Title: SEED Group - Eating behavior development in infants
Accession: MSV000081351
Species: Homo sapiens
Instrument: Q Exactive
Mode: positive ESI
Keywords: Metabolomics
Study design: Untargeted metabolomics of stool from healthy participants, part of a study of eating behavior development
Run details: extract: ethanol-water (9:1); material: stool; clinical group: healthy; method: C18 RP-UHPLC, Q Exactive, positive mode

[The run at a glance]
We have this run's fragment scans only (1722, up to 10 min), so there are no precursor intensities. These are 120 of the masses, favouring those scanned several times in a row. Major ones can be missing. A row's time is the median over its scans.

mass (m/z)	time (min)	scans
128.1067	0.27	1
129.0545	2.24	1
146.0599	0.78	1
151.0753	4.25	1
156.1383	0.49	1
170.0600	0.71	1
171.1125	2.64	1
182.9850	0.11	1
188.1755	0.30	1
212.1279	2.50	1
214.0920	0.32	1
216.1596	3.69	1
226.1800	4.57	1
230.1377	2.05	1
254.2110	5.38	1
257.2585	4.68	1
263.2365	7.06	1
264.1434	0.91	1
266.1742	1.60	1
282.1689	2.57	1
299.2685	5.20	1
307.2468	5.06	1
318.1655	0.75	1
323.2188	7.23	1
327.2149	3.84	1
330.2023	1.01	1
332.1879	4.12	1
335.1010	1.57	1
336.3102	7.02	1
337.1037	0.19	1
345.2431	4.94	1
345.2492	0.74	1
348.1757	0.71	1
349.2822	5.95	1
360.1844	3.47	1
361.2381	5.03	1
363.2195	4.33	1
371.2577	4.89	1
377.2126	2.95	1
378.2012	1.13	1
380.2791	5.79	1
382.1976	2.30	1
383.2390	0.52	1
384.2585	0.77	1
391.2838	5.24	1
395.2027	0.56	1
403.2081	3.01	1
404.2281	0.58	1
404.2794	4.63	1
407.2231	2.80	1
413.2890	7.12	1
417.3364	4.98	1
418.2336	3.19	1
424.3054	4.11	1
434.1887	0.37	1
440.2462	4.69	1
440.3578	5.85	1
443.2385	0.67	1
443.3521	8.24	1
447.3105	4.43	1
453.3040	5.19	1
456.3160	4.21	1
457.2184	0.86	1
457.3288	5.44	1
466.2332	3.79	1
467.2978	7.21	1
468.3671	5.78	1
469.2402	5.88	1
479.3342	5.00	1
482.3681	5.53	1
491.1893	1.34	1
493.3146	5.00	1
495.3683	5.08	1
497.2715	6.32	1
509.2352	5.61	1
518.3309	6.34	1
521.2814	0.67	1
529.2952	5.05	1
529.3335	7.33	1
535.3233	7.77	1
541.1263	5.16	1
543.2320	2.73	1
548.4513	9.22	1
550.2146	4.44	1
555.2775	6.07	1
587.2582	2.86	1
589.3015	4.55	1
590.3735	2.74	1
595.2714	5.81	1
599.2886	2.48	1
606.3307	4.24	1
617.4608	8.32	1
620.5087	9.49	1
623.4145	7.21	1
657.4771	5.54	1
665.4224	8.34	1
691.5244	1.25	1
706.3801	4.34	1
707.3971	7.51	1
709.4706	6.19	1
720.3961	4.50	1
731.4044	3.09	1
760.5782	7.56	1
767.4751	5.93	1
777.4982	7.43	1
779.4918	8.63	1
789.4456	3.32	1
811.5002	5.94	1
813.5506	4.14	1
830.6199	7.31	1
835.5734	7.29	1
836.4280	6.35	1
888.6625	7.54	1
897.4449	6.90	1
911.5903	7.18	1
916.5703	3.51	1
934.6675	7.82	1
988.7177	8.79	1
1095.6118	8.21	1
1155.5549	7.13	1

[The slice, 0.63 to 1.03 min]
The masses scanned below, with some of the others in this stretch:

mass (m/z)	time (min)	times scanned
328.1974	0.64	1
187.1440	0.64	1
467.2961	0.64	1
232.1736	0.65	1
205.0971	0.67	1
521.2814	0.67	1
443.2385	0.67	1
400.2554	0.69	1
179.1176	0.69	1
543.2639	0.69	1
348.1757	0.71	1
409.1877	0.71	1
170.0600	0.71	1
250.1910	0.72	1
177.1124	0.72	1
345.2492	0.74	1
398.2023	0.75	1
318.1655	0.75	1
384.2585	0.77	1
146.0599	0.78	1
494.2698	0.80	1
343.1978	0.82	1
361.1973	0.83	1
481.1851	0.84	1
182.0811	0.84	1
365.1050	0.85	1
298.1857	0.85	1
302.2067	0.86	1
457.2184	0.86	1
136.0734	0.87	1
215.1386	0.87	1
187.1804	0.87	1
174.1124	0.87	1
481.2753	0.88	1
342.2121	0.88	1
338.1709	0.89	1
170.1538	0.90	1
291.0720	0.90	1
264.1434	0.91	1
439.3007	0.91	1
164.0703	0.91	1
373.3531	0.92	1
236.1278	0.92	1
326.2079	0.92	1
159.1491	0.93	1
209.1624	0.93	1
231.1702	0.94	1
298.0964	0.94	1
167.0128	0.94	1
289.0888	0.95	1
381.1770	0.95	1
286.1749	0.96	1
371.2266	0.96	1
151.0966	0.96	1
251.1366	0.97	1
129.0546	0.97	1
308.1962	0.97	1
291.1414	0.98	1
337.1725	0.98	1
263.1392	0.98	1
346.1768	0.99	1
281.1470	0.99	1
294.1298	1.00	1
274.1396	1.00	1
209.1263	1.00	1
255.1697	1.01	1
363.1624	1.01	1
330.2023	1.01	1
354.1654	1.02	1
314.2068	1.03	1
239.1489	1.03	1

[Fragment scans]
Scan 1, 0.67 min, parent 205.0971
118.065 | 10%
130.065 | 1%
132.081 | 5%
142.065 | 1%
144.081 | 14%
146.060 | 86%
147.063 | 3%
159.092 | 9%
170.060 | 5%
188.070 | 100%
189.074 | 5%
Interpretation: Level 2: Tryptophan | C11H12N2O2 | [M+H]+ | NC(Cc1c[nH]c2ccccc12)C(=O)O The spectrum does not separate it from O=C(O)CNCc1c[nH]c2ccccc12. Compound class: Organoheterocyclic compounds > Indoles and derivatives.
Annotated peaks:
m/z 118.065 C8H8N+ (loss of C3H5NO2)
m/z 130.065 C9H8N+ (loss of C2H5NO2)
m/z 132.081 C9H10N+ (loss of C2H3NO2)
m/z 142.065 C10H8N+ (loss of CH5NO2)
m/z 144.081 C10H10N+ (loss of CH3NO2)
m/z 146.060 C9H8NO+ (loss of C2H5NO)
m/z 159.092 C10H11N2+ (loss of CH2O2)
m/z 170.060 C11H8NO+ (loss of H2O + NH3)
m/z 188.070 C11H10NO2+ (loss of NH3)

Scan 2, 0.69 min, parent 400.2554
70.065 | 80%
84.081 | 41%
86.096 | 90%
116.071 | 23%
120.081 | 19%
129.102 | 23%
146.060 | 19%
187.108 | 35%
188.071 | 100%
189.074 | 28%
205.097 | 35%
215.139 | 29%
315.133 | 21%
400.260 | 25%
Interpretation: Tentative composition C18H34N5O5+. This ion alone may not settle the call. (p = 0.55).
Annotated peaks:
m/z 70.065 C4H8N+
m/z 84.081 C5H10N+
m/z 86.096 C5H12N+
m/z 116.071 C5H10NO2+
m/z 120.081 C8H10N+
m/z 129.102 C6H13N2O+
m/z 146.060 C9H8NO+
m/z 187.108 C8H15N2O3+
m/z 188.071 C11H10NO2+
m/z 205.097 C11H13N2O2+
m/z 215.139 C10H19N2O3+
m/z 400.260 C18H34N5O5+ precursor

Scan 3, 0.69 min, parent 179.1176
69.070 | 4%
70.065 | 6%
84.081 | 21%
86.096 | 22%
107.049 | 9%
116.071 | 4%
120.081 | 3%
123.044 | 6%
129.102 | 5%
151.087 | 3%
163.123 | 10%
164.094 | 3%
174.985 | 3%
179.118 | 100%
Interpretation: Composition C10H15N2O+; not identified further. (p = 0.99).
Annotated peaks:
m/z 69.070 C5H9+
m/z 70.065 C4H8N+
m/z 84.081 C5H10N+ (loss of C5H5NO)
m/z 86.096 C5H12N+ (loss of C5H3NO)
m/z 107.049 C7H7O+ (loss of C3H8N2)
m/z 120.081 C8H10N+ (loss of C2H5NO)
m/z 129.102 C6H13N2O+ (loss of C4H2)
m/z 151.087 C8H11N2O+ (loss of C2H4)
m/z 164.094 C9H12N2O+•
m/z 179.118 C10H15N2O+ precursor

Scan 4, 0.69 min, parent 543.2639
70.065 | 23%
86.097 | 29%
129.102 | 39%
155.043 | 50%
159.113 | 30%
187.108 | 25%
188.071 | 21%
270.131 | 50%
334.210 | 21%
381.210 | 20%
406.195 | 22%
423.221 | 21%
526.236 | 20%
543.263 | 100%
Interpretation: Likely formula C22H40N4O10 ([M+Na]+, ion C22H40N4NaO10+). (p = 0.96). Likely class: Carboxylic acids and derivatives.
Annotated peaks:
m/z 70.065 C4H8N+
m/z 86.097 C5H12N+
m/z 129.102 C6H13N2O+
m/z 155.043 C4H8N2NaO3+
m/z 159.113 C7H15N2O2+
m/z 187.108 C8H15N2O3+
m/z 188.071 C11H10NO2+
m/z 334.210 C16H29N3NaO3+
m/z 381.210 C16H30N4NaO5+
m/z 406.195 C18H29N3NaO6+
m/z 526.236 C22H37N3NaO10+ (loss of NH3)
m/z 543.263 C22H40N4NaO10+ precursor

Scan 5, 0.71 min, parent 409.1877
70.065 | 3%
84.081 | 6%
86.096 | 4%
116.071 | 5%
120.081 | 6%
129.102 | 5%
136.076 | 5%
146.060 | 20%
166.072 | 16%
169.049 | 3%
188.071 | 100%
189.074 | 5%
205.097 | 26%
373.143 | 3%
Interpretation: Appears at about the same time as scan 1, and the two masses fit one molecule, C11H12N2O2, as [M+H]+ there and [2M+H]+ here. That would make the ion C22H25N4O4+.
Annotated peaks:
m/z 84.081 C5H10N+
m/z 116.071 C5H10NO2+
m/z 120.081 C8H10N+
m/z 129.102 C6H13N2O+
m/z 136.076 C8H10NO+
m/z 146.060 C9H8NO+
m/z 188.071 C11H10NO2+
m/z 205.097 C11H13N2O2+

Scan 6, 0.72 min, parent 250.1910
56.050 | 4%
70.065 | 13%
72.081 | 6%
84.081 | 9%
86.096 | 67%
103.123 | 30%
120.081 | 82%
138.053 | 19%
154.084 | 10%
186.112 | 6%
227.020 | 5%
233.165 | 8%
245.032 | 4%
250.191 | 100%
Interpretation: Composition C14H24N3O+; not identified further. (p = 1.00).
Annotated peaks:
m/z 56.050 C3H6N+
m/z 70.065 C4H8N+
m/z 72.081 C4H10N+
m/z 84.081 C5H10N+
m/z 86.096 C5H12N+
m/z 103.123 C5H15N2+
m/z 120.081 C8H10N+
m/z 233.165 C14H21N2O+ (loss of NH3)
m/z 250.191 C14H24N3O+ precursor

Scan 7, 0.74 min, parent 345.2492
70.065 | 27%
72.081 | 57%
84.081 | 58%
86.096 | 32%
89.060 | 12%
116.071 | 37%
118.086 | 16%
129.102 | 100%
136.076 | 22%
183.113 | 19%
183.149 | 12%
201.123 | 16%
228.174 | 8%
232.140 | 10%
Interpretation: Likely formula C16H32N4O4 ([M+H]+, ion C16H33N4O4+). (p = 0.91).
Annotated peaks:
m/z 70.065 C4H8N+
m/z 72.081 C4H10N+
m/z 84.081 C5H10N+
m/z 86.096 C5H12N+
m/z 116.071 C5H10NO2+
m/z 118.086 C5H12NO2+
m/z 129.102 C6H13N2O+
m/z 136.076 C8H10NO+
m/z 183.113 C9H15N2O2+
m/z 183.149 C10H19N2O+
m/z 201.123 C9H17N2O3+

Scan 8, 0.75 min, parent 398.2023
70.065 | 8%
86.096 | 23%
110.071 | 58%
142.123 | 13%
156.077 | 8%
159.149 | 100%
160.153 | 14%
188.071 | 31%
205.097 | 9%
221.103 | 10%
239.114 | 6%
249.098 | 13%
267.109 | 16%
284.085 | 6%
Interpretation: Tentative composition C17H28N5O6+. (p = 0.57).
Annotated peaks:
m/z 70.065 C4H8N+
m/z 86.096 C5H12N+
m/z 110.071 C5H8N3+
m/z 142.123 C8H16NO+
m/z 156.077 C6H10N3O2+
m/z 159.149 C8H19N2O+
m/z 188.071 C11H10NO2+
m/z 205.097 C11H13N2O2+
m/z 221.103 C10H13N4O2+
m/z 239.114 C10H15N4O3+
m/z 249.098 C11H13N4O3+
m/z 267.109 C11H15N4O4+
Chance of each structure for C17H27N5O6 [M+H]+:
CC(C)CC(N)C(=O)NC(Cc1cnc[nH]1)C(=O)NC(CCC(=O)O)C(=O)O: 5%
CCC(C)C(NC(=O)C(CCC(=O)O)NC(=O)C(N)Cc1cnc[nH]1)C(=O)O: 4%
CC(C)CC(NC(=O)C(CCC(=O)O)NC(=O)C(N)Cc1cnc[nH]1)C(=O)O: 4%
CC(C)CC(N)C(=O)NC(CCC(=O)O)C(=O)NC(Cc1cnc[nH]1)C(=O)O: 4%
something else: 83%

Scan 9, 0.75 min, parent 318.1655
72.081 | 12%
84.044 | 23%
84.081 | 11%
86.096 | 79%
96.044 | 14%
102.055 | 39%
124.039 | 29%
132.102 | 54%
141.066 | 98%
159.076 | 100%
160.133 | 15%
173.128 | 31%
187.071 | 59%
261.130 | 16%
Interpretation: Likely formula C13H23N3O6 ([M+H]+, ion C13H24N3O6+). (p = 0.98).
Annotated peaks:
m/z 72.081 C4H10N+
m/z 84.044 C4H6NO+
m/z 84.081 C5H10N+
m/z 86.096 C5H12N+
m/z 96.044 C5H6NO+
m/z 102.055 C4H8NO2+
m/z 124.039 C6H6NO2+
m/z 132.102 C6H14NO2+
m/z 141.066 C6H9N2O2+
m/z 159.076 C6H11N2O3+
m/z 160.133 C8H18NO2+
m/z 173.128 C8H17N2O2+
m/z 187.071 C7H11N2O4+

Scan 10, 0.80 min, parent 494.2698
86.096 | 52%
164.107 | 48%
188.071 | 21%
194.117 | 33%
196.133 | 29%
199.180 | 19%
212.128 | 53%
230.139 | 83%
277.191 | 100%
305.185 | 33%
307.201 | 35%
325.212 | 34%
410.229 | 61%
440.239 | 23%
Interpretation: Losses from the precursor: 3 H2O to 440.239. Fragments with one fitting formula: 164.107 C10H14NO+, 86.096 C5H12N+. Commonly read as 86.096 (leucine or isoleucine immonium), though other structures fit.

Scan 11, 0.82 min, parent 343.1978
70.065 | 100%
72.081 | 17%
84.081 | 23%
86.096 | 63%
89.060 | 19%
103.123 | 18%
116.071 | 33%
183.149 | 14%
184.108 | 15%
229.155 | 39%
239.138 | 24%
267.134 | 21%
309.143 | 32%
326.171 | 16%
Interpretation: Likely formula C15H26N4O5 ([M+H]+, ion C15H27N4O5+). (p = 0.90).
Annotated peaks:
m/z 70.065 C4H8N+
m/z 72.081 C4H10N+
m/z 84.081 C5H10N+
m/z 86.096 C5H12N+
m/z 89.060 C4H9O2+
m/z 103.123 C5H15N2+
m/z 116.071 C5H10NO2+
m/z 183.149 C10H19N2O+
m/z 184.108 C8H14N3O2+
m/z 229.155 C11H21N2O3+
m/z 239.138 C12H19N2O3+
m/z 267.134 C13H19N2O4+ (loss of C2H8N2O)
m/z 326.171 C15H24N3O5+ (loss of NH3)

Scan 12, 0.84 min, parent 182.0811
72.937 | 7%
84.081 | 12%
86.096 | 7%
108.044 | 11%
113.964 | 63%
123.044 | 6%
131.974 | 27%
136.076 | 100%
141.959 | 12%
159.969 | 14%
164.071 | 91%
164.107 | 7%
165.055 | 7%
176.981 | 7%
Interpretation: Likely formula C9H11NO3 ([M+H]+, ion C9H12NO3+). (p = 0.93).
Annotated peaks:
m/z 84.081 C5H10N+ (loss of C4H2O3)
m/z 108.044 C6H6NO+ (loss of C3H6O2)
m/z 123.044 C7H7O2+ (loss of C2H5NO)
m/z 136.076 C8H10NO+ (loss of CH2O2)
m/z 164.071 C9H10NO2+ (loss of H2O)
m/z 165.055 C9H9O3+ (loss of NH3)
Chance of each structure for C9H11NO3 [M+H]+:
Tyrosine, NC(Cc1ccc(O)cc1)C(=O)O: 20%
2-amino-3-(6-oxocyclohexa-2,4-dien-1-yl)propanoic acid, NC(CC1C=CC=CC1=O)C(=O)O: 7%
2-amino-3-(3-oxocyclohexa-1,5-dien-1-yl)propanoic acid, NC(CC1=CC(=O)CC=C1)C(=O)O: 4%
something else: 69%

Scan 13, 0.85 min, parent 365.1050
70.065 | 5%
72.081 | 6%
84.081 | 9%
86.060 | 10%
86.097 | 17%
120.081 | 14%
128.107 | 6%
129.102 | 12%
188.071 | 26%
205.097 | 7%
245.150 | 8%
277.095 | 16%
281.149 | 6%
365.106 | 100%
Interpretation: Fragments with one fitting formula: 129.102 C6H13N2O+, 128.107 C7H14NO+, 120.081 C8H10N+, 86.097 C5H12N+, 86.060 C4H8NO+, 84.081 C5H10N+, 72.081 C4H10N+, 70.065 C4H8N+. Commonly read as 120.081 (phenylalanine immonium), 86.097 (leucine or isoleucine immonium), 84.081 (lysine or pipecolate immonium), though other structures fit.

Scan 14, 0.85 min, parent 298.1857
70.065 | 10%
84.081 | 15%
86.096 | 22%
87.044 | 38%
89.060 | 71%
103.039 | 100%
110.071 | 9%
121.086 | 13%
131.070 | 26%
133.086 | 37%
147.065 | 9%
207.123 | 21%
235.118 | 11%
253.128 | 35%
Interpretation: Composition C12H28NO7+; not identified further. (p = 1.00).
Annotated peaks:
m/z 87.044 C4H7O2+
m/z 89.060 C4H9O2+
m/z 103.039 C4H7O3+
m/z 121.086 C5H13O3+
m/z 131.070 C6H11O3+
m/z 147.065 C6H11O4+
m/z 207.123 C9H19O5+ (loss of C3H9NO2)
m/z 235.118 C10H19O6+
m/z 253.128 C10H21O7+ (loss of C2H7N)

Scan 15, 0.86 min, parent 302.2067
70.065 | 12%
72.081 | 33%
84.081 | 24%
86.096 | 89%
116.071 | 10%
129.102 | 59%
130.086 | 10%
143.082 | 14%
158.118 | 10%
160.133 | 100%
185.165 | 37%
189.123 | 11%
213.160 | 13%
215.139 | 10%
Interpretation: Likely formula C14H27N3O4 ([M+H]+, ion C14H28N3O4+). (p = 0.79).
Annotated peaks:
m/z 70.065 C4H8N+
m/z 72.081 C4H10N+
m/z 84.081 C5H10N+
m/z 86.096 C5H12N+
m/z 116.071 C5H10NO2+
m/z 129.102 C6H13N2O+
m/z 130.086 C6H12NO2+
m/z 143.082 C6H11N2O2+
m/z 158.118 C8H16NO2+
m/z 160.133 C8H18NO2+
m/z 185.165 C10H21N2O+
m/z 189.123 C8H17N2O3+
m/z 213.160 C11H21N2O2+ (loss of C3H7NO2)
m/z 215.139 C10H19N2O3+ (loss of C4H9NO)
Chance of each structure for C14H27N3O4 [M+H]+:
Leu-Val-Ala, CC(C)CC(N)C(=O)NC(C(=O)NC(C)C(=O)O)C(C)C: 19%
Ile-Val-Ala, CCC(C)C(N)C(=O)NC(C(=O)NC(C)C(=O)O)C(C)C: 9%
Val-Leu-Ala, CC(C)CC(NC(=O)C(N)C(C)C)C(=O)NC(C)C(=O)O: 6%
Val-Ile-Ala, CCC(C)C(NC(=O)C(N)C(C)C)C(=O)NC(C)C(=O)O: 6%
Ile-Ala-Val, CCC(C)C(N)C(=O)NC(C)C(=O)NC(C(=O)O)C(C)C: 5%
something else: 55%

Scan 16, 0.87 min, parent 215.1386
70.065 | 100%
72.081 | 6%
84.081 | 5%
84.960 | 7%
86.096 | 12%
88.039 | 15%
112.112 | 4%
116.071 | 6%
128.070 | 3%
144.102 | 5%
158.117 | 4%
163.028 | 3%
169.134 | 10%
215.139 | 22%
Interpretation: Composition C10H19N2O3+; not identified further. (p = 1.00). Likely class: Carboxylic acids and derivatives.
Annotated peaks:
m/z 70.065 C4H8N+
m/z 72.081 C4H10N+
m/z 84.081 C5H10N+
m/z 86.096 C5H12N+
m/z 88.039 C3H6NO2+
m/z 112.112 C7H14N+
m/z 116.071 C5H10NO2+ (loss of C5H9NO)
m/z 144.102 C7H14NO2+ (loss of C3H5NO)
m/z 169.134 C9H17N2O+ (loss of CH2O2)
m/z 215.139 C10H19N2O3+ precursor

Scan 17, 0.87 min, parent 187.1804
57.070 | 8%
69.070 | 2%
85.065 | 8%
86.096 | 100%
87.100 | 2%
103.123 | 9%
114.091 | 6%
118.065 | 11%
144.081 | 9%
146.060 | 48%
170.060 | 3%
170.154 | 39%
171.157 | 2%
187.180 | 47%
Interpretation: Composition C10H23N2O+; not identified further. (p = 1.00).
Annotated peaks:
m/z 57.070 C4H9+
m/z 85.065 C5H9O+
m/z 86.096 C5H12N+
m/z 103.123 C5H15N2+ (loss of C5H8O)
m/z 114.091 C6H12NO+ (loss of C4H11N)
m/z 170.154 C10H20NO+ (loss of NH3)
m/z 187.180 C10H23N2O+ precursor

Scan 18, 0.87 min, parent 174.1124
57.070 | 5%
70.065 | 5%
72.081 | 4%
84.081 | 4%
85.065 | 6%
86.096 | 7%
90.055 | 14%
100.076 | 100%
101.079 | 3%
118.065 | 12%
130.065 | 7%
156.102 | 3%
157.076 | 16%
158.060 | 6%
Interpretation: Likely formula C8H15NO3 ([M+H]+, ion C8H16NO3+). (p = 0.83).
Annotated peaks:
m/z 57.070 C4H9+
m/z 70.065 C4H8N+
m/z 85.065 C5H9O+ (loss of C3H7NO2)
m/z 86.096 C5H12N+ (loss of C3H4O3)
m/z 90.055 C3H8NO2+ (loss of C5H8O)
m/z 100.076 C5H10NO+ (loss of C3H6O2)

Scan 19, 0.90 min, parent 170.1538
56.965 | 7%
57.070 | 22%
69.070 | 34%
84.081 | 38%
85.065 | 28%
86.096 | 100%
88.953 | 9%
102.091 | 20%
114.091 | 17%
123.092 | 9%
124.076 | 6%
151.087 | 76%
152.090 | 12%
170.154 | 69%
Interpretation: Composition C10H20NO+; not identified further. (p = 1.00).
Annotated peaks:
m/z 57.070 C4H9+
m/z 69.070 C5H9+
m/z 84.081 C5H10N+ (loss of C5H10O)
m/z 85.065 C5H9O+ (loss of C5H11N)
m/z 86.096 C5H12N+ (loss of C5H8O)
m/z 102.091 C5H12NO+ (loss of C5H8)
m/z 114.091 C6H12NO+ (loss of C4H8)
m/z 170.154 C10H20NO+ precursor

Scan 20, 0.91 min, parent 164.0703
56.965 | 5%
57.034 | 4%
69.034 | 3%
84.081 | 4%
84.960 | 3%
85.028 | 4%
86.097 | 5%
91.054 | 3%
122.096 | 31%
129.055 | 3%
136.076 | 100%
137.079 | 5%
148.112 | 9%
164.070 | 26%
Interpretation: Elutes with scan 12, and the two masses fit one molecule, C9H11NO3, as [M+H]+ there and [M+H-H2O]+ here. The ion is then C9H10NO2+.
Annotated peaks:
m/z 57.034 C3H5O+
m/z 136.076 C8H10NO+ (loss of CO)
m/z 164.070 C9H10NO2+ precursor

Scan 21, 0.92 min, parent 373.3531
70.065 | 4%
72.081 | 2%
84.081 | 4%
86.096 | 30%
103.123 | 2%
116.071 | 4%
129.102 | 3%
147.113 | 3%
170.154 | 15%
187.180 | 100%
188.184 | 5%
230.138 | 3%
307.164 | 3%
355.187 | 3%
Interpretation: Composition C20H45N4O2+; not identified further. (p = 0.99).
Annotated peaks:
m/z 70.065 C4H8N+
m/z 86.096 C5H12N+
m/z 170.154 C10H20NO+
m/z 187.180 C10H23N2O+

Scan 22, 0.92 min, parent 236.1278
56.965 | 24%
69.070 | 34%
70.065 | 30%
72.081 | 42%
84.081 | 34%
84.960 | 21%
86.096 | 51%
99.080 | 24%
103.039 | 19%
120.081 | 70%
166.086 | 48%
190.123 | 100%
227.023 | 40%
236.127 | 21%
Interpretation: Likely formula C13H17NO3 ([M+H]+, ion C13H18NO3+). (p = 0.96).
Annotated peaks:
m/z 69.070 C5H9+
m/z 70.065 C4H8N+
m/z 72.081 C4H10N+
m/z 84.081 C5H10N+
m/z 86.096 C5H12N+
m/z 99.080 C6H11O+
m/z 103.039 C4H7O3+
m/z 120.081 C8H10N+
m/z 166.086 C9H12NO2+ (loss of C4H6O)
m/z 190.123 C12H16NO+ (loss of CH2O2)
m/z 236.127 C13H18NO3+ precursor
Chance of each structure for C13H17NO3 [M+H]+:
2-(2-methylpropanoylamino)-3-phenylpropanoic acid, CC(C)C(=O)NC(Cc1ccccc1)C(=O)O: 9%
Phe-C4:0, CCCC(=O)NC(Cc1ccccc1)C(=O)O: 4%
something else: 87%

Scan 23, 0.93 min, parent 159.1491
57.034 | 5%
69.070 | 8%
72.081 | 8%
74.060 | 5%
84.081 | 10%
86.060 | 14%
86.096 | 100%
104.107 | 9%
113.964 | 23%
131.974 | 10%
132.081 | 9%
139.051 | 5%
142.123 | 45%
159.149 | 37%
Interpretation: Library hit: C3:0 Cadaverine; C8H18N2O; [M+H]+; CCC(=O)NCCCCCN.
Annotated peaks:
m/z 57.034 C3H5O+
m/z 69.070 C5H9+ (loss of C3H10N2O)
m/z 72.081 C4H10N+ (piece *CCCCN)
m/z 74.060 C3H8NO+ (loss of C5H11N)
m/z 84.081 C5H10N+ (loss of C3H9NO)
m/z 86.060 C4H8NO+ (piece *CNC(=O)CC)
m/z 86.096 C5H12N+ (piece *CCCCCN)
m/z 104.107 C5H14NO+ (loss of C3H5N)
m/z 142.123 C8H16NO+ (loss of NH3)
m/z 159.149 C8H19N2O+ precursor

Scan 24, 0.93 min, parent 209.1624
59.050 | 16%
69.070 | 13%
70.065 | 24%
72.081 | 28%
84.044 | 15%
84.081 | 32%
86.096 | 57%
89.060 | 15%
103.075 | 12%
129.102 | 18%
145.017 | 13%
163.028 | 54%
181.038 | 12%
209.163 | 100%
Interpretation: Likely formula C10H22N2O ([M+Na]+, ion C10H22N2NaO+). (p = 0.93). Likely class: Carboximidic acids and derivatives. This ion alone may not settle the call.
Annotated peaks:
m/z 59.050 C3H7O+
m/z 69.070 C5H9+
m/z 70.065 C4H8N+
m/z 72.081 C4H10N+
m/z 84.044 C4H6NO+
m/z 84.081 C5H10N+
m/z 86.096 C5H12N+
m/z 129.102 C6H13N2O+ (loss of C4H9Na)
m/z 209.163 C10H22N2NaO+ precursor

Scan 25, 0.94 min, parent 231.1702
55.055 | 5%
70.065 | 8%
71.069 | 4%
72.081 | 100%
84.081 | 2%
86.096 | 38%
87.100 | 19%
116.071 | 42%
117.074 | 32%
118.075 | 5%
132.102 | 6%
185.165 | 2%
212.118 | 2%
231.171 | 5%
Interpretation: Likely formula C11H22N2O3 ([M+H]+, ion C11H23N2O3+). (p = 0.97). Likely class: Carboxylic acids and derivatives.
Annotated peaks:
m/z 55.055 C4H7+
m/z 70.065 C4H8N+
m/z 72.081 C4H10N+
m/z 86.096 C5H12N+
m/z 116.071 C5H10NO2+
m/z 132.102 C6H14NO2+ (loss of C5H9NO)
m/z 231.171 C11H23N2O3+ precursor

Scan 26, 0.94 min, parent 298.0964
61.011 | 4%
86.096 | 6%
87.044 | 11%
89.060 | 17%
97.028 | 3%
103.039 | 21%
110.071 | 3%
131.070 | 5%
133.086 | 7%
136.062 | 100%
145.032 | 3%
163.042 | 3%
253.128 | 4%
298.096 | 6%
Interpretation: Level 3: C11H15N5O3S | [M+H]+ | 5'-methylthioadenosine or isomer | n1(C2OC(CSC)C(O)C2O)cnc2c(N)ncnc21.
Annotated peaks:
m/z 61.011 C2H5S+
m/z 97.028 C5H5O2+
m/z 136.062 C5H6N5+
m/z 145.032 C6H9O2S+
m/z 163.042 C6H11O3S+
m/z 298.096 C11H16N5O3S+ precursor

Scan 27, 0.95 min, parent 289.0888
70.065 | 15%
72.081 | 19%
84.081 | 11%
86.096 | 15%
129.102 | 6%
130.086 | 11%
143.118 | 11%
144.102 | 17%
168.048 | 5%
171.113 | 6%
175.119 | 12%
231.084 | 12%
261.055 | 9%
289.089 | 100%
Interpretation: Fragments with one fitting formula: 130.086 C6H12NO2+, 86.096 C5H12N+, 84.081 C5H10N+, 72.081 C4H10N+, 70.065 C4H8N+. Commonly read as 86.096 (leucine or isoleucine immonium), 84.081 (lysine or pipecolate immonium), 70.065 (proline immonium), though other structures fit.

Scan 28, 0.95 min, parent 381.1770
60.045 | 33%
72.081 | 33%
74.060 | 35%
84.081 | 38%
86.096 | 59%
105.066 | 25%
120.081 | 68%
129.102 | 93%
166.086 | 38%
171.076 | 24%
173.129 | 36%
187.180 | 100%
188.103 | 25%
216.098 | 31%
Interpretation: Likely formula C17H24N4O6 ([M+H]+, ion C17H25N4O6+). This scan alone may not settle the call. (p = 0.76).
Annotated peaks:
m/z 60.045 C2H6NO+
m/z 72.081 C4H10N+
m/z 74.060 C3H8NO+
m/z 84.081 C5H10N+
m/z 86.096 C5H12N+
m/z 105.066 C3H9N2O2+
m/z 120.081 C8H10N+
m/z 129.102 C6H13N2O+
m/z 166.086 C9H12NO2+
m/z 171.076 C7H11N2O3+
m/z 173.129 C8H17N2O2+
m/z 188.103 C7H14N3O3+
m/z 216.098 C8H14N3O4+

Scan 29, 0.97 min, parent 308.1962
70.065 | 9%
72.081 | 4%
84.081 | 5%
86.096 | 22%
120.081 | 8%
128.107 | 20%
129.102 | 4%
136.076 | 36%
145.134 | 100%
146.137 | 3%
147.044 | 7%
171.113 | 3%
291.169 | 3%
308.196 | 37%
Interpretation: Composition C16H26N3O3+; not identified further. (p = 0.97). Likely class: Carboxylic acids and derivatives.
Annotated peaks:
m/z 70.065 C4H8N+
m/z 84.081 C5H10N+
m/z 86.096 C5H12N+
m/z 120.081 C8H10N+
m/z 128.107 C7H14NO+
m/z 129.102 C6H13N2O+
m/z 136.076 C8H10NO+
m/z 145.134 C7H17N2O+
m/z 147.044 C9H7O2+
m/z 308.196 C16H26N3O3+ precursor

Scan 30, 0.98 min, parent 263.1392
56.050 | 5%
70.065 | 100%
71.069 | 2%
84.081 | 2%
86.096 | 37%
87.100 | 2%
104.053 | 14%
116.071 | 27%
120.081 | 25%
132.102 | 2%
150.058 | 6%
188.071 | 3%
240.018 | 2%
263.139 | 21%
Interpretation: Tentative composition C14H19N2O3+. May be an in-source fragment. (p = 0.88).
Annotated peaks:
m/z 56.050 C3H6N+
m/z 70.065 C4H8N+
m/z 86.096 C5H12N+
m/z 116.071 C5H10NO2+
m/z 120.081 C8H10N+
m/z 263.139 C14H19N2O3+ precursor

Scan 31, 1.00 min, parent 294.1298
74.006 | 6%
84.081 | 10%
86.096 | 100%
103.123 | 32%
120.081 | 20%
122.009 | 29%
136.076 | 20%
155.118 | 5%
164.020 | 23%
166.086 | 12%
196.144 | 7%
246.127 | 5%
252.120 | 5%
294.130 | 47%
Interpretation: Formula candidates: C11H24N3O2S2+ 0.69; C10H20N3O7+ 0.11. The first would be C11H23N3O2S2 as [M+H]+. If C11H24N3O2S2+: assigned product ions: 252.120 C9H22N3OS2+, 246.127 C10H20N3O2S+, 196.144 C10H18N3O+, 164.020 C5H10NOS2+, 155.118 C8H15N2O+, 136.076 C8H10NO+, 122.009 C3H8NS2+, 120.081 C8H10N+, 103.123 C5H15N2+, 86.096 C5H12N+, 84.081 C5H10N+, 74.006 C2H4NS+.

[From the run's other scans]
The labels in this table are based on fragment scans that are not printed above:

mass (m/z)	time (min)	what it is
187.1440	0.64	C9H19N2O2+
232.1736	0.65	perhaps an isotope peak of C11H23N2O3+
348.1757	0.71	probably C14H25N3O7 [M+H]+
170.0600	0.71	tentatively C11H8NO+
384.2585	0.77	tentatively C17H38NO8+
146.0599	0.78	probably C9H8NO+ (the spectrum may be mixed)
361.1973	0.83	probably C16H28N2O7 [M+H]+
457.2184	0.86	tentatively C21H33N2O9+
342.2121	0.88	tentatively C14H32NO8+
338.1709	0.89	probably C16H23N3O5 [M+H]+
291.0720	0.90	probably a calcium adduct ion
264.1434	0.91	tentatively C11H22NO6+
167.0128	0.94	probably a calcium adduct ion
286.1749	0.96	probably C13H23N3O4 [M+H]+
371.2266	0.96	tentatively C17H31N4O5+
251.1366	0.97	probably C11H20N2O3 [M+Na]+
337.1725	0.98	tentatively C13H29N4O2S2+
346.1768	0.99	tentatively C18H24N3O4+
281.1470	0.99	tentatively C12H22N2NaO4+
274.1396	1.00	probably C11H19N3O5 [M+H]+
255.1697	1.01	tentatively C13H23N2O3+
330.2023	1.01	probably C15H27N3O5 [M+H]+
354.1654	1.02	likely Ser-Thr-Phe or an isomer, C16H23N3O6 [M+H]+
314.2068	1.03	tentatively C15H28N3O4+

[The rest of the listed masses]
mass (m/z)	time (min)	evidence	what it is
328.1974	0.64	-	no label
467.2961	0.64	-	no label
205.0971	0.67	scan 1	putatively Tryptophan or an isomer, C11H12N2O2 [M+H]+
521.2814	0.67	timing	probably [M+H]+ of the molecule that gives 543.2639 (C22H40N4O10)
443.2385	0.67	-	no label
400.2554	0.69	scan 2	tentatively C18H34N5O5+
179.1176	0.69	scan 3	C10H15N2O+
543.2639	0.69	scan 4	probably C22H40N4O10 [M+Na]+
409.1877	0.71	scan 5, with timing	probably [2M+H]+ of the molecule that gives 205.0971 (putatively Tryptophan or an isomer)
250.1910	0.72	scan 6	C14H24N3O+
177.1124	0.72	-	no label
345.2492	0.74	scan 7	probably C16H32N4O4 [M+H]+
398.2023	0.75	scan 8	tentatively C17H28N5O6+
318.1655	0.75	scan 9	probably C13H23N3O6 [M+H]+
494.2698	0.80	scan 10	no label
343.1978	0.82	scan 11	probably C15H26N4O5 [M+H]+
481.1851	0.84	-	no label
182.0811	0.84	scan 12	probably C9H11NO3 [M+H]+
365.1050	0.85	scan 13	no label
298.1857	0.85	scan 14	C12H28NO7+
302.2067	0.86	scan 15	probably C14H27N3O4 [M+H]+
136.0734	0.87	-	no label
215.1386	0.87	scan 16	C10H19N2O3+
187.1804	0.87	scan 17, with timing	probably [M+H]+ of the molecule that gives 209.1624 (C10H22N2O)
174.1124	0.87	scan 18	probably C8H15NO3 [M+H]+
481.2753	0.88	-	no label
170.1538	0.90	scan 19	C10H20NO+
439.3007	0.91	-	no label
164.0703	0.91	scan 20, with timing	probably [M+H-H2O]+ of the molecule that gives 182.0811 (C9H11NO3)
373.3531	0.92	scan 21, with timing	probably [2M+H]+ of the molecule that gives 209.1624 (C10H22N2O)
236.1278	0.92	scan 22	probably C13H17NO3 [M+H]+
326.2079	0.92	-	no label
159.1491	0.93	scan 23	putatively C3:0 Cadaverine, C8H18N2O [M+H]+
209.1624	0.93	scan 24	probably C10H22N2O [M+Na]+
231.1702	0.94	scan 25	probably C11H22N2O3 [M+H]+
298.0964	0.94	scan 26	tentatively 5'-methylthioadenosine or an isomer, C11H15N5O3S [M+H]+
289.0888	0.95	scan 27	no label
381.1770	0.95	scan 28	probably C17H24N4O6 [M+H]+
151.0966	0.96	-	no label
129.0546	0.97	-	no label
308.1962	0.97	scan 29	C16H26N3O3+
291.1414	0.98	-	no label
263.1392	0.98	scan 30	tentatively C14H19N2O3+
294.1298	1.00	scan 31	no label
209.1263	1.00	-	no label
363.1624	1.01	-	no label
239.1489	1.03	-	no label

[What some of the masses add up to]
- At 0.67 min, 2 masses probably come from one molecule, putatively Tryptophan or an isomer (C11H12N2O2): 205.0971 [M+H]+ and 409.1877 [2M+H]+.
- At 0.69 min, 2 masses probably come from one molecule, C22H40N4O10: 543.2639 [M+Na]+ and 521.2814 [M+H]+.
- At 0.84 min, 2 masses probably come from one molecule, C9H11NO3: 182.0811 [M+H]+ and 164.0703 [M+H-H2O]+.
- At 0.93 min, 3 masses probably come from one molecule, C10H22N2O: 209.1624 [M+Na]+, 187.1804 [M+H]+ and 373.3531 [2M+H]+.